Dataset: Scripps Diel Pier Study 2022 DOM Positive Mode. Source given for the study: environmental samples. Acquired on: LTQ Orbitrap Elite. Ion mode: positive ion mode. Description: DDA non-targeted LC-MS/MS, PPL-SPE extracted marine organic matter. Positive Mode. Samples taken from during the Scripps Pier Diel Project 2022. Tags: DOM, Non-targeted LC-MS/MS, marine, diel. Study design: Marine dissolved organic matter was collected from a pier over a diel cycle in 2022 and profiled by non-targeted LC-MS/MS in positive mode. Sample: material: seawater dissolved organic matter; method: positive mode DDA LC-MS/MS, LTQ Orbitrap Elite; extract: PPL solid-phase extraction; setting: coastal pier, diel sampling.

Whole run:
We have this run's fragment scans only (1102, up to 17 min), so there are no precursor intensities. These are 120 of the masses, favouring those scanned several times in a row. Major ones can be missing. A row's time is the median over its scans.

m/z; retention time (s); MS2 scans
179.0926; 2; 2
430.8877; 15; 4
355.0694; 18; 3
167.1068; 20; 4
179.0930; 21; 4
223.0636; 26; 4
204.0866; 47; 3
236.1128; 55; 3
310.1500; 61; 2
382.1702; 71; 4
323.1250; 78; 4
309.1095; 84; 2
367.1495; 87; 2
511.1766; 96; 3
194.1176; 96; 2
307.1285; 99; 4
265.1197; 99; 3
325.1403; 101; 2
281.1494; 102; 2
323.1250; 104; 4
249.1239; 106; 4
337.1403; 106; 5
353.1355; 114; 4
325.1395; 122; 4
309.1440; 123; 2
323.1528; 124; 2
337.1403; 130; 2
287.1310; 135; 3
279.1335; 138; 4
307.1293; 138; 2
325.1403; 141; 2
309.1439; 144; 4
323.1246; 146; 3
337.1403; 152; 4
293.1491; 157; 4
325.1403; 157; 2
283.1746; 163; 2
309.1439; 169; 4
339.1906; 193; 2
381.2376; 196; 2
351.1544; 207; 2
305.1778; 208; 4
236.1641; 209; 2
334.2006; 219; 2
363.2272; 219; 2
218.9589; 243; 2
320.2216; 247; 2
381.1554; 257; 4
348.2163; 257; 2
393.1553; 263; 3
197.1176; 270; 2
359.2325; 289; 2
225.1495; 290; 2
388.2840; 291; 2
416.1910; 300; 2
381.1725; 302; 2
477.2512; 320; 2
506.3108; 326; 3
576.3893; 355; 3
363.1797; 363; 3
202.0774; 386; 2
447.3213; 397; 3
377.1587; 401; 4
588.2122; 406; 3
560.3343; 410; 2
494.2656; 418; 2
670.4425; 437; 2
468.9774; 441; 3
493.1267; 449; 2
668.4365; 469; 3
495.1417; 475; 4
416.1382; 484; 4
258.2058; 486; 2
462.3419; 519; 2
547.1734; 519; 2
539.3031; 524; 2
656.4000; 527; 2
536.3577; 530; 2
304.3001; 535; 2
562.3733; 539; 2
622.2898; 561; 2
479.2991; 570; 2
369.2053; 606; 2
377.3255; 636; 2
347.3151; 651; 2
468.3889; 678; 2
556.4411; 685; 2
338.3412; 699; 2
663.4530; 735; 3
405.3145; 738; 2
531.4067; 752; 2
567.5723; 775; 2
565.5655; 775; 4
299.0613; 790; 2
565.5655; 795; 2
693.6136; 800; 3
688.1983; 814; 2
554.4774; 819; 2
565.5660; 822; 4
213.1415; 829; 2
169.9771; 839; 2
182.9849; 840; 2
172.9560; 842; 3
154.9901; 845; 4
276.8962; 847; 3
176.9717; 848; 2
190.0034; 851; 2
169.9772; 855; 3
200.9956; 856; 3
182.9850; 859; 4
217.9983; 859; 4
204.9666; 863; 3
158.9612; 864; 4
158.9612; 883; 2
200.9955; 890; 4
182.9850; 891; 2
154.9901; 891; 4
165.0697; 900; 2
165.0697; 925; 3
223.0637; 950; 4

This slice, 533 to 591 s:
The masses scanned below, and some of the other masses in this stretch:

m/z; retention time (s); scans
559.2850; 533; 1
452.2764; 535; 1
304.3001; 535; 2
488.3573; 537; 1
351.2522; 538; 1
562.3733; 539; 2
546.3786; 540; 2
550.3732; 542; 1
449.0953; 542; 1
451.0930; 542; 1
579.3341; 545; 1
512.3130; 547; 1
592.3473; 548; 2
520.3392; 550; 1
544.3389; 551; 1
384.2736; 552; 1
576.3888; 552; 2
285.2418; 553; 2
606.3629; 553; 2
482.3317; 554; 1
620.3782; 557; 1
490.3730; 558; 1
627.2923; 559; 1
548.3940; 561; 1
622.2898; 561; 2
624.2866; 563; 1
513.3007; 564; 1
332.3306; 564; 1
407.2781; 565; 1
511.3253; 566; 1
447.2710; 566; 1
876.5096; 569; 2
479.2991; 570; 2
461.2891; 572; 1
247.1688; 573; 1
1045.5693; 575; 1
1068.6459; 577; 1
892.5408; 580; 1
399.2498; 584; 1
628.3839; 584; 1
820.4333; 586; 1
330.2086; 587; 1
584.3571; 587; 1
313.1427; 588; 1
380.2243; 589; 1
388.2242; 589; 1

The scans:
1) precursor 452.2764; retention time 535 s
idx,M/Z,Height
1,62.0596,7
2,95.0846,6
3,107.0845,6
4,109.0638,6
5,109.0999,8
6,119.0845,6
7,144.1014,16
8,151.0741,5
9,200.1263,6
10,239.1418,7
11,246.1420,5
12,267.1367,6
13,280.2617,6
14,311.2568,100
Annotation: [M+H]+ of LPE 16:1, C21H42NO7P (rule-based lipid annotation).
Peak formulas, by exact mass:
- 311.2568 C19H35O3+
- 280.2617 C18H34NO+
- 239.1418 C17H19O+
- 151.0741 C9H11O2+
- 144.1014 C7H14NO2+
- 119.0845 C9H11+
- 109.0999 C8H13+
- 109.0638 C7H9O+
- 107.0845 C8H11+
- 95.0846 C7H11+
- 62.0596 C2H8NO+

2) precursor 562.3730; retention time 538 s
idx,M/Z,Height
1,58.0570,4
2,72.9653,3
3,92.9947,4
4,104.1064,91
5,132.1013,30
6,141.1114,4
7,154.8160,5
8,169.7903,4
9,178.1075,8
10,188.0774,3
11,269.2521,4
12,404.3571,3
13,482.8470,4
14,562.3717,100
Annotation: [M+H]+ of C32H51NO7; a weak lead is LDGCC 22:6, CCC=CCC=CCC=CCC=CCC=CCC=CCCC(=O)OCC(O)COC(OCC[N+](C)(C)C)C(=O)[O-] or something close to it. A better scan would help confirm this. Estimated probability 0.62.
Peak formulas, by exact mass:
- 562.3717 C32H52NO7+ precursor
- 178.1075 C7H16NO4+
- 132.1013 C6H14NO2+
- 104.1064 C5H14NO+

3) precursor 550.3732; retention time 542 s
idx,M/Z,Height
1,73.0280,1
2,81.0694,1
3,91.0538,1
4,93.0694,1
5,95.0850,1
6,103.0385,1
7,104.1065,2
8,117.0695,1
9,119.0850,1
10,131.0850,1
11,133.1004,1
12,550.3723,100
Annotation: Precursor ion composition C31H52NO7+; no structure assigned.
Peak formulas, by exact mass:
- 550.3723 C31H52NO7+ precursor
- 133.1004 C10H13+
- 131.0850 C10H11+
- 119.0850 C9H11+
- 117.0695 C9H9+
- 104.1065 C5H14NO+
- 103.0385 C4H7O3+
- 95.0850 C7H11+
- 93.0694 C7H9+
- 91.0538 C7H7+
- 81.0694 C6H9+
- 73.0280 C3H5O2+

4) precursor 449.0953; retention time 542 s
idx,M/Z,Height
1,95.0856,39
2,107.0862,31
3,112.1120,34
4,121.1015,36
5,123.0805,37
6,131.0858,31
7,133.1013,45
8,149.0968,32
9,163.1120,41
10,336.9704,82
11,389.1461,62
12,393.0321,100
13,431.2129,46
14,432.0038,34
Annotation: Neutral losses: C4H8 to 393.0321. Low-mass fragments fit 112.1120 C7H14N+. Formula: undetermined. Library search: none.

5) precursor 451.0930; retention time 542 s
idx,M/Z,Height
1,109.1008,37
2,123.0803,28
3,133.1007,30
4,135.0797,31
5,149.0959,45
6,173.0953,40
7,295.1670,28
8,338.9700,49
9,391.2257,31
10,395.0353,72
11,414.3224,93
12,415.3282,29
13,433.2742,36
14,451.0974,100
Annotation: Low-mass fragments fit 149.0959 C10H13O+, 135.0797 C9H11O+, 133.1007 C10H13+, 123.0803 C8H11O+, 109.1008 C8H13+. Formula: undetermined. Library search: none.

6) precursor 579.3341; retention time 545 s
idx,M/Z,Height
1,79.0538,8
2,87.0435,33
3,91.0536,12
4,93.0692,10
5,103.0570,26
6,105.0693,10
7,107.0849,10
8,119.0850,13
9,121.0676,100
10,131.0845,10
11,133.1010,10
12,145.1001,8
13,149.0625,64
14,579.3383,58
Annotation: Formula candidates: C32H51O7S+, score 0.83. The first would be C32H50O7S as [M+H]+. If C32H51O7S+: peaks explained: 149.0625 C6H13O2S+, 145.1001 C11H13+, 133.1010 C10H13+, 131.0845 C10H11+, 121.0676 C5H13OS+, 119.0850 C9H11+, 107.0849 C8H11+, 105.0693 C8H9+, 103.0570 C5H11S+, 93.0692 C7H9+, 91.0536 C7H7+, 87.0435 C4H7O2+, 79.0538 C6H7+. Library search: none.

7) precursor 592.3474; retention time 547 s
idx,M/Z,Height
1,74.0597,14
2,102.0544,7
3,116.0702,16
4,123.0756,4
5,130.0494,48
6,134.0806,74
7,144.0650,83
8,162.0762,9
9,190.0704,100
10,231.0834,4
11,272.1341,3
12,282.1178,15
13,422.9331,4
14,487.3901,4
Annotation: Formula candidates: C32H50NO9+, score 0.77. If C32H50NO9+: assigned ions: 282.1178 C10H20NO8+, 190.0704 C7H12NO5+, 162.0762 C6H12NO4+. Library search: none.

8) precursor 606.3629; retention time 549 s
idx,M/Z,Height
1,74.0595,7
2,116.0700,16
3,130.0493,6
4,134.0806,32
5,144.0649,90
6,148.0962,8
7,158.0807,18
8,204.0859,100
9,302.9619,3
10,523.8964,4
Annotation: Formula candidates: C33H52NO9+, score 0.72. If C33H52NO9+: peaks explained: 204.0859 C8H14NO5+, 158.0807 C7H12NO3+. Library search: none.

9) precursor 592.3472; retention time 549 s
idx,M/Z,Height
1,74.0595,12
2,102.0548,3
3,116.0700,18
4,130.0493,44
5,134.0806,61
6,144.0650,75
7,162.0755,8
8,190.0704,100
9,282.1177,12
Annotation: Formula candidates: C32H50NO9+, score 0.85. If C32H50NO9+: fragment formulas: 282.1177 C10H20NO8+, 190.0704 C7H12NO5+, 162.0755 C6H12NO4+. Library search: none.

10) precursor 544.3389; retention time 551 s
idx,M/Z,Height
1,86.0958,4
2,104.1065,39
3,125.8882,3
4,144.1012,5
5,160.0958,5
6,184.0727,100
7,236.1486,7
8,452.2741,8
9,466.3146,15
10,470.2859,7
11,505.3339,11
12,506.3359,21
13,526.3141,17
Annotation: [M+H]+ of LPC 20:4, C28H50NO7P (rule-based lipid annotation). The chain is known only by its carbons and double bonds.
Peak formulas, by exact mass:
- 452.2741 C21H43NO7P+
- 184.0727 C5H15NO4P+
- 160.0958 C7H14NO3+
- 144.1012 C7H14NO2+
- 104.1065 C5H14NO+
- 86.0958 C5H12N+

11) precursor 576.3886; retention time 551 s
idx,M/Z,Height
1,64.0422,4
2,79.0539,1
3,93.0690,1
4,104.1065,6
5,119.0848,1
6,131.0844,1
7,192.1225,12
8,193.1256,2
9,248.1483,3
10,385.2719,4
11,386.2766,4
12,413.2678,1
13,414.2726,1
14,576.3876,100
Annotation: Ion formula probably C33H54NO7+. Estimated probability 0.82.
Peak formulas, by exact mass:
- 576.3876 C33H54NO7+ precursor
- 413.2678 C26H37O4+
- 385.2719 C25H37O3+
- 248.1483 C11H22NO5+
- 192.1225 C8H18NO4+
- 131.0844 C10H11+
- 119.0848 C9H11+
- 104.1065 C5H14NO+
- 93.0690 C7H9+
- 79.0539 C6H7+

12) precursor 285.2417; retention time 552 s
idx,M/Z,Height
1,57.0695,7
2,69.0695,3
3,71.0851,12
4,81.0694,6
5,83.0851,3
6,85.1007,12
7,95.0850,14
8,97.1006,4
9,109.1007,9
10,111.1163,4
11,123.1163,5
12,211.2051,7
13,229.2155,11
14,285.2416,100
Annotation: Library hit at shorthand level: MG 14:0 | C17H34O4 | [M+H-H2O]+.
Peak formulas, by exact mass:
- 285.2416 C17H33O3+ precursor
- 229.2155 C14H29O2+
- 211.2051 C14H27O+
- 123.1163 C9H15+
- 111.1163 C8H15+
- 109.1007 C8H13+
- 97.1006 C7H13+
- 95.0850 C7H11+
- 85.1007 C6H13+
- 83.0851 C6H11+
- 81.0694 C6H9+
- 71.0851 C5H11+
- 69.0695 C5H9+
- 57.0695 C4H9+

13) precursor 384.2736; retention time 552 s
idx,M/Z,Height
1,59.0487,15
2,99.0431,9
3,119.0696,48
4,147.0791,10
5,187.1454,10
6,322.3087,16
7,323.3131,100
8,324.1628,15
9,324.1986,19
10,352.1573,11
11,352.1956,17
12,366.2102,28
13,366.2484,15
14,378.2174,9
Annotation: Ion formula probably C21H38NO5+. A better scan would help confirm this.

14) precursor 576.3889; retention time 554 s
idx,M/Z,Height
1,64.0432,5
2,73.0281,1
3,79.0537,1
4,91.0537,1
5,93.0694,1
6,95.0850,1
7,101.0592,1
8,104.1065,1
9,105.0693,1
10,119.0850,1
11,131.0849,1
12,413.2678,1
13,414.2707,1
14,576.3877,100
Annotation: Ion formula probably C33H54NO7+. A better scan would help confirm this. Estimated probability 0.80.
Peak formulas, by exact mass:
- 576.3877 C33H54NO7+ precursor
- 413.2678 C26H37O4+
- 131.0849 C10H11+
- 119.0850 C9H11+
- 105.0693 C8H9+
- 104.1065 C5H14NO+
- 101.0592 C5H9O2+
- 95.0850 C7H11+
- 93.0694 C7H9+
- 91.0537 C7H7+
- 79.0537 C6H7+
- 73.0281 C3H5O2+

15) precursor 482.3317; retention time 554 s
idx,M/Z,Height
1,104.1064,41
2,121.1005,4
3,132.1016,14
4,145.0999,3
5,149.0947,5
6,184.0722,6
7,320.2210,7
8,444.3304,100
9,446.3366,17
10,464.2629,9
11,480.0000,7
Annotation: Low-mass fragments fit 132.1016 C6H14NO2+, 104.1064 C5H14NO+. Formula: undetermined. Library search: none.

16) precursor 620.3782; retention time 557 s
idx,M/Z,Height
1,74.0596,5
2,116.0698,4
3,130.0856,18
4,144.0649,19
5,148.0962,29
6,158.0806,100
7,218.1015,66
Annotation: Formula candidates: C34H54NO9+, score 0.81. If C34H54NO9+: assigned ions: 218.1015 C9H16NO5+, 158.0806 C7H12NO3+. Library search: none.

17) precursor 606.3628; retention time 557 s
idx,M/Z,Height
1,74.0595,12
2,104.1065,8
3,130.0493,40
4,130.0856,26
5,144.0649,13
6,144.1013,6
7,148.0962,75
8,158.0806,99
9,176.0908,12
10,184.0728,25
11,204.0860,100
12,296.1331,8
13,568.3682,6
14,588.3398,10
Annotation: Formula candidates: C33H52NO9+, score 0.76. If C33H52NO9+: fragments: 296.1331 C11H22NO8+, 204.0860 C8H14NO5+, 176.0908 C7H14NO4+, 158.0806 C7H12NO3+. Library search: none.

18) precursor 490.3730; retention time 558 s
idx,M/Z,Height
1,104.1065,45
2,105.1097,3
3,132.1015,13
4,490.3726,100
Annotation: [M+H]+ of C26H51NO7; probably LDGCC 16:0, CCCCCCCCCCCCCCCC(=O)OCC(O)COC(OCC[N+](C)(C)C)C(=O)[O-] or a near isomer. Estimated probability 0.84.
Peak formulas, by exact mass:
- 490.3726 C26H52NO7+ precursor
- 132.1015 C6H14NO2+
- 104.1065 C5H14NO+

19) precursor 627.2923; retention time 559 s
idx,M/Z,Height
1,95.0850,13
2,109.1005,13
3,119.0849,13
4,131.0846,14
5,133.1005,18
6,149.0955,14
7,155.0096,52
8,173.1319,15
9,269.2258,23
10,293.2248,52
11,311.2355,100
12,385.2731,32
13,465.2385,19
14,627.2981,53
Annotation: Neutral losses: C6H10O5 to 465.2385. Low-mass fragments fit 173.1319 C13H17+, 149.0955 C10H13O+, 133.1005 C10H13+, 131.0846 C10H11+, 119.0849 C9H11+, 109.1005 C8H13+, 95.0850 C7H11+. Formula candidates: C31H48O11P+, score 0.33; C36H44NaO8+, score 0.09. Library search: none.

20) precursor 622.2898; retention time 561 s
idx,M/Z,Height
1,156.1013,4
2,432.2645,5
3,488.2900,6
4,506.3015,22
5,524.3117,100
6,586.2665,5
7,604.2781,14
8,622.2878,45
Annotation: Neutral losses: H2O to 604.2781, H3PO4 to 524.3117. Formula: undetermined. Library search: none.

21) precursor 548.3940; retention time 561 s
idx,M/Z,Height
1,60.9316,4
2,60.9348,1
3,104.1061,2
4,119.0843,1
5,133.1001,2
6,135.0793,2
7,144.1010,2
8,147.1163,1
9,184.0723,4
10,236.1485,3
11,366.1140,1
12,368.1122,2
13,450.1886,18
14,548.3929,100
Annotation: Fragments are those of a lyso-DGTS or lyso-DGTA betaine lipid. Mass fits LDGTS 22:5, C32H53NO6, as [M+H]+.
Peak formulas, by exact mass:
- 548.3929 C32H54NO6+ precursor
- 236.1485 C10H22NO5+
- 147.1163 C11H15+
- 144.1010 C7H14NO2+
- 135.0793 C9H11O+
- 133.1001 C10H13+
- 119.0843 C9H11+

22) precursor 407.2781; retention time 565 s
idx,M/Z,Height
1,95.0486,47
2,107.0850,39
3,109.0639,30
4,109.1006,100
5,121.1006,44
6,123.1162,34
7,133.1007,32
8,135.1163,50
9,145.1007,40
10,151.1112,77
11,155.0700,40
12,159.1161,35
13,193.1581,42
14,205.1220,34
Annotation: The ion is C24H39O5+. Estimated probability 1.00.
Peak formulas, by exact mass:
- 205.1220 C13H17O2+
- 193.1581 C13H21O+
- 159.1161 C12H15+
- 155.0700 C8H11O3+
- 151.1112 C10H15O+
- 145.1007 C11H13+
- 135.1163 C10H15+
- 133.1007 C10H13+
- 123.1162 C9H15+
- 121.1006 C9H13+
- 109.1006 C8H13+
- 109.0639 C7H9O+
- 107.0850 C8H11+
- 95.0486 C6H7O+

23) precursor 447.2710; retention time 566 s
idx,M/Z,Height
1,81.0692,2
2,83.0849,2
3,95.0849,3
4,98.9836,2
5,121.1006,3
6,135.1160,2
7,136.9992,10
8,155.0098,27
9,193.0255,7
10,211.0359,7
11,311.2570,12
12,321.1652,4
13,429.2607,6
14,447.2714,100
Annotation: Formula candidates: C24H40NaO6+, score 0.72. The first would be C24H40O6 as [M+Na]+. If C24H40NaO6+: peaks explained: 429.2607 C24H38NaO5+, 321.1652 C16H26NaO5+, 311.2570 C19H35O3+, 135.1160 C10H15+, 121.1006 C9H13+, 95.0849 C7H11+, 83.0849 C6H11+, 81.0692 C6H9+. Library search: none.

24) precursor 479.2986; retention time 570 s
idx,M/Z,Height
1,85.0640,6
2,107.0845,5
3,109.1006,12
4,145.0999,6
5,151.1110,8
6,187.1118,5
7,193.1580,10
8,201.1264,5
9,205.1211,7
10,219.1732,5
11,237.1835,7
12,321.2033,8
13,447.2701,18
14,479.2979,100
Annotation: Ion formula probably C27H43O7+. Estimated probability 0.61.
Peak formulas, by exact mass:
- 479.2979 C27H43O7+ precursor
- 237.1835 C15H25O2+
- 219.1732 C15H23O+
- 205.1211 C13H17O2+
- 201.1264 C14H17O+
- 193.1580 C13H21O+
- 187.1118 C13H15O+
- 151.1110 C10H15O+
- 145.0999 C11H13+
- 109.1006 C8H13+
- 107.0845 C8H11+
- 85.0640 C5H9O+

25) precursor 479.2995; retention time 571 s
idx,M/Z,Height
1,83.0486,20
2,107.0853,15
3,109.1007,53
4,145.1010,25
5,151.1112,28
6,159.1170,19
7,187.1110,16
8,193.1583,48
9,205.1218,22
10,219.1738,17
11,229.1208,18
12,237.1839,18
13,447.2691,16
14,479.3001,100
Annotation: Ion formula probably C27H43O7+. Estimated probability 0.61.
Peak formulas, by exact mass:
- 479.3001 C27H43O7+ precursor
- 237.1839 C15H25O2+
- 229.1208 C15H17O2+
- 219.1738 C15H23O+
- 205.1218 C13H17O2+
- 193.1583 C13H21O+
- 187.1110 C13H15O+
- 159.1170 C12H15+
- 151.1112 C10H15O+
- 145.1010 C11H13+
- 109.1007 C8H13+
- 107.0853 C8H11+
- 83.0486 C5H7O+

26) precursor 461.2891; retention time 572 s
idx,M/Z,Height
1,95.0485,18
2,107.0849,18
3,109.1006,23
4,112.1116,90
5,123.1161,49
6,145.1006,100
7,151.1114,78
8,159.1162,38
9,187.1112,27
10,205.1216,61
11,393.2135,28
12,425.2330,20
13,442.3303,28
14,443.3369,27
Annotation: The ion is C27H41O6+. Estimated probability 0.98.
Peak formulas, by exact mass:
- 205.1216 C13H17O2+
- 187.1112 C13H15O+
- 159.1162 C12H15+
- 151.1114 C10H15O+
- 145.1006 C11H13+
- 123.1161 C9H15+
- 109.1006 C8H13+
- 107.0849 C8H11+
- 95.0485 C6H7O+

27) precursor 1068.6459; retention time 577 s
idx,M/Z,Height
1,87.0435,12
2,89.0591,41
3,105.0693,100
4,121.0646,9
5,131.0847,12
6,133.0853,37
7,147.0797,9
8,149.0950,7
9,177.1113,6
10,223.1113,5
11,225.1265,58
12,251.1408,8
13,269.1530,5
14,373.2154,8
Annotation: Low-mass fragments fit 133.0853 C6H13O3+, 131.0847 C10H11+, 121.0646 C8H9O+, 105.0693 C8H9+, 89.0591 C4H9O2+, 87.0435 C4H7O2+. Formula: undetermined. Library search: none.

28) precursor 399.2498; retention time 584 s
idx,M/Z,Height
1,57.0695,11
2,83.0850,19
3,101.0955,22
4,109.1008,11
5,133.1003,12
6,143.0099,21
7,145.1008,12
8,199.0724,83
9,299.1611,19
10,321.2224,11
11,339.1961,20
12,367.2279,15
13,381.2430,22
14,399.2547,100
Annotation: Formula candidates: C18H40O7P+, score 0.78; C23H36NaO4+, score 0.10. The first would be C18H39O7P as [M+H]+. If C18H40O7P+: fragment formulas: 299.1611 C12H28O6P+, 199.0724 C6H16O5P+, 145.1008 C11H13+, 143.0099 C2H8O5P+, 133.1003 C10H13+, 109.1008 C8H13+, 101.0955 C6H13O+, 83.0850 C6H11+, 57.0695 C4H9+. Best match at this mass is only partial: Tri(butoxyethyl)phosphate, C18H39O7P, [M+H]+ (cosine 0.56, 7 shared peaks).

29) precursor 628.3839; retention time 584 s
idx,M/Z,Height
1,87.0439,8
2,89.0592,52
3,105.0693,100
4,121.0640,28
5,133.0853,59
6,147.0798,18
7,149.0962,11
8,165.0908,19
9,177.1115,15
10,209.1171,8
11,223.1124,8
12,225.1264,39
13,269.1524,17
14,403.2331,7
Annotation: Ion formula probably C36H54NO8+. A better scan would help confirm this. Estimated probability 0.75.
Peak formulas, by exact mass:
- 269.1524 C18H21O2+
- 225.1264 C16H17O+
- 209.1171 C12H17O3+
- 165.0908 C10H13O2+
- 149.0962 C10H13O+
- 147.0798 C10H11O+
- 121.0640 C8H9O+
- 105.0693 C8H9+
- 87.0439 C4H7O2+

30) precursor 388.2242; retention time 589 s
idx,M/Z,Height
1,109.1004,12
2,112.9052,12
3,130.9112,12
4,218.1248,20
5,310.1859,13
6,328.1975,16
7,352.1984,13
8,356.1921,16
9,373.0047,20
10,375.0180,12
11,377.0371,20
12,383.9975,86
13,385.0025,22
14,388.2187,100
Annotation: Low-mass fragments fit 109.1004 C8H13+. Formula: undetermined. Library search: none.

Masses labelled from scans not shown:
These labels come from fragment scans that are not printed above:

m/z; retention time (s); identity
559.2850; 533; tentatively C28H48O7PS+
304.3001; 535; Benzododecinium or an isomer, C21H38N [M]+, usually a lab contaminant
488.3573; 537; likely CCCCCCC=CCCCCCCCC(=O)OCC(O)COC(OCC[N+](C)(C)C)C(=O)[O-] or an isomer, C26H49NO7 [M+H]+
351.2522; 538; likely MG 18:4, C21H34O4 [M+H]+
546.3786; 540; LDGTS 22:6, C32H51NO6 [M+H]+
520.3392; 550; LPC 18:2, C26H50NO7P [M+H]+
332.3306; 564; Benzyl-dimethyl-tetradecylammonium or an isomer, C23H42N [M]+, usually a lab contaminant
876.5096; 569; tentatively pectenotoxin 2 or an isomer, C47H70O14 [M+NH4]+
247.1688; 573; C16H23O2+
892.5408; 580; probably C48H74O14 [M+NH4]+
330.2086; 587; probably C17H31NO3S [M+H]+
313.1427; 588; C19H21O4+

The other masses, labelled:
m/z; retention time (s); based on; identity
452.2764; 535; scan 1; LPE 16:1, C21H42NO7P [M+H]+
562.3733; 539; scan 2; tentatively LDGCC 22:6 or an isomer, C32H51NO7 [M+H]+
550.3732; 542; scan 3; C31H52NO7+
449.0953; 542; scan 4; unlabelled
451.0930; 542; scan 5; unlabelled
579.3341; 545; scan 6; unlabelled
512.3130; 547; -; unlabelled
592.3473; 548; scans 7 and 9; unlabelled
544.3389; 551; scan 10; LPC 20:4, C28H50NO7P [M+H]+
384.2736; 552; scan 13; tentatively C21H38NO5+
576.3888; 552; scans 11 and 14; tentatively C33H54NO7+
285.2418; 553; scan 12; putatively MG 14:0, C17H34O4 [M+H-H2O]+
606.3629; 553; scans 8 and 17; unlabelled
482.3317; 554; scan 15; unlabelled
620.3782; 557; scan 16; unlabelled
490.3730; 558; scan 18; likely LDGCC 16:0 or an isomer, C26H51NO7 [M+H]+
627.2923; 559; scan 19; unlabelled
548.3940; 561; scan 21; LDGTS 22:5, C32H53NO6 [M+H]+
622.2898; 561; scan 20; unlabelled
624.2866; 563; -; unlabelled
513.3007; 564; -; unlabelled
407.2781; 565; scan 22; C24H39O5+
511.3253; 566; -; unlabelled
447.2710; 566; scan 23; unlabelled
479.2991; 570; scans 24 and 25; tentatively C27H43O7+
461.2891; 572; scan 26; C27H41O6+
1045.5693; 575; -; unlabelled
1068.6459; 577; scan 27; unlabelled
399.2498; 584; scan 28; unlabelled
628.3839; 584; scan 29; tentatively C36H54NO8+
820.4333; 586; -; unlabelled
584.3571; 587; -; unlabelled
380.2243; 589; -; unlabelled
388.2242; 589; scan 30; unlabelled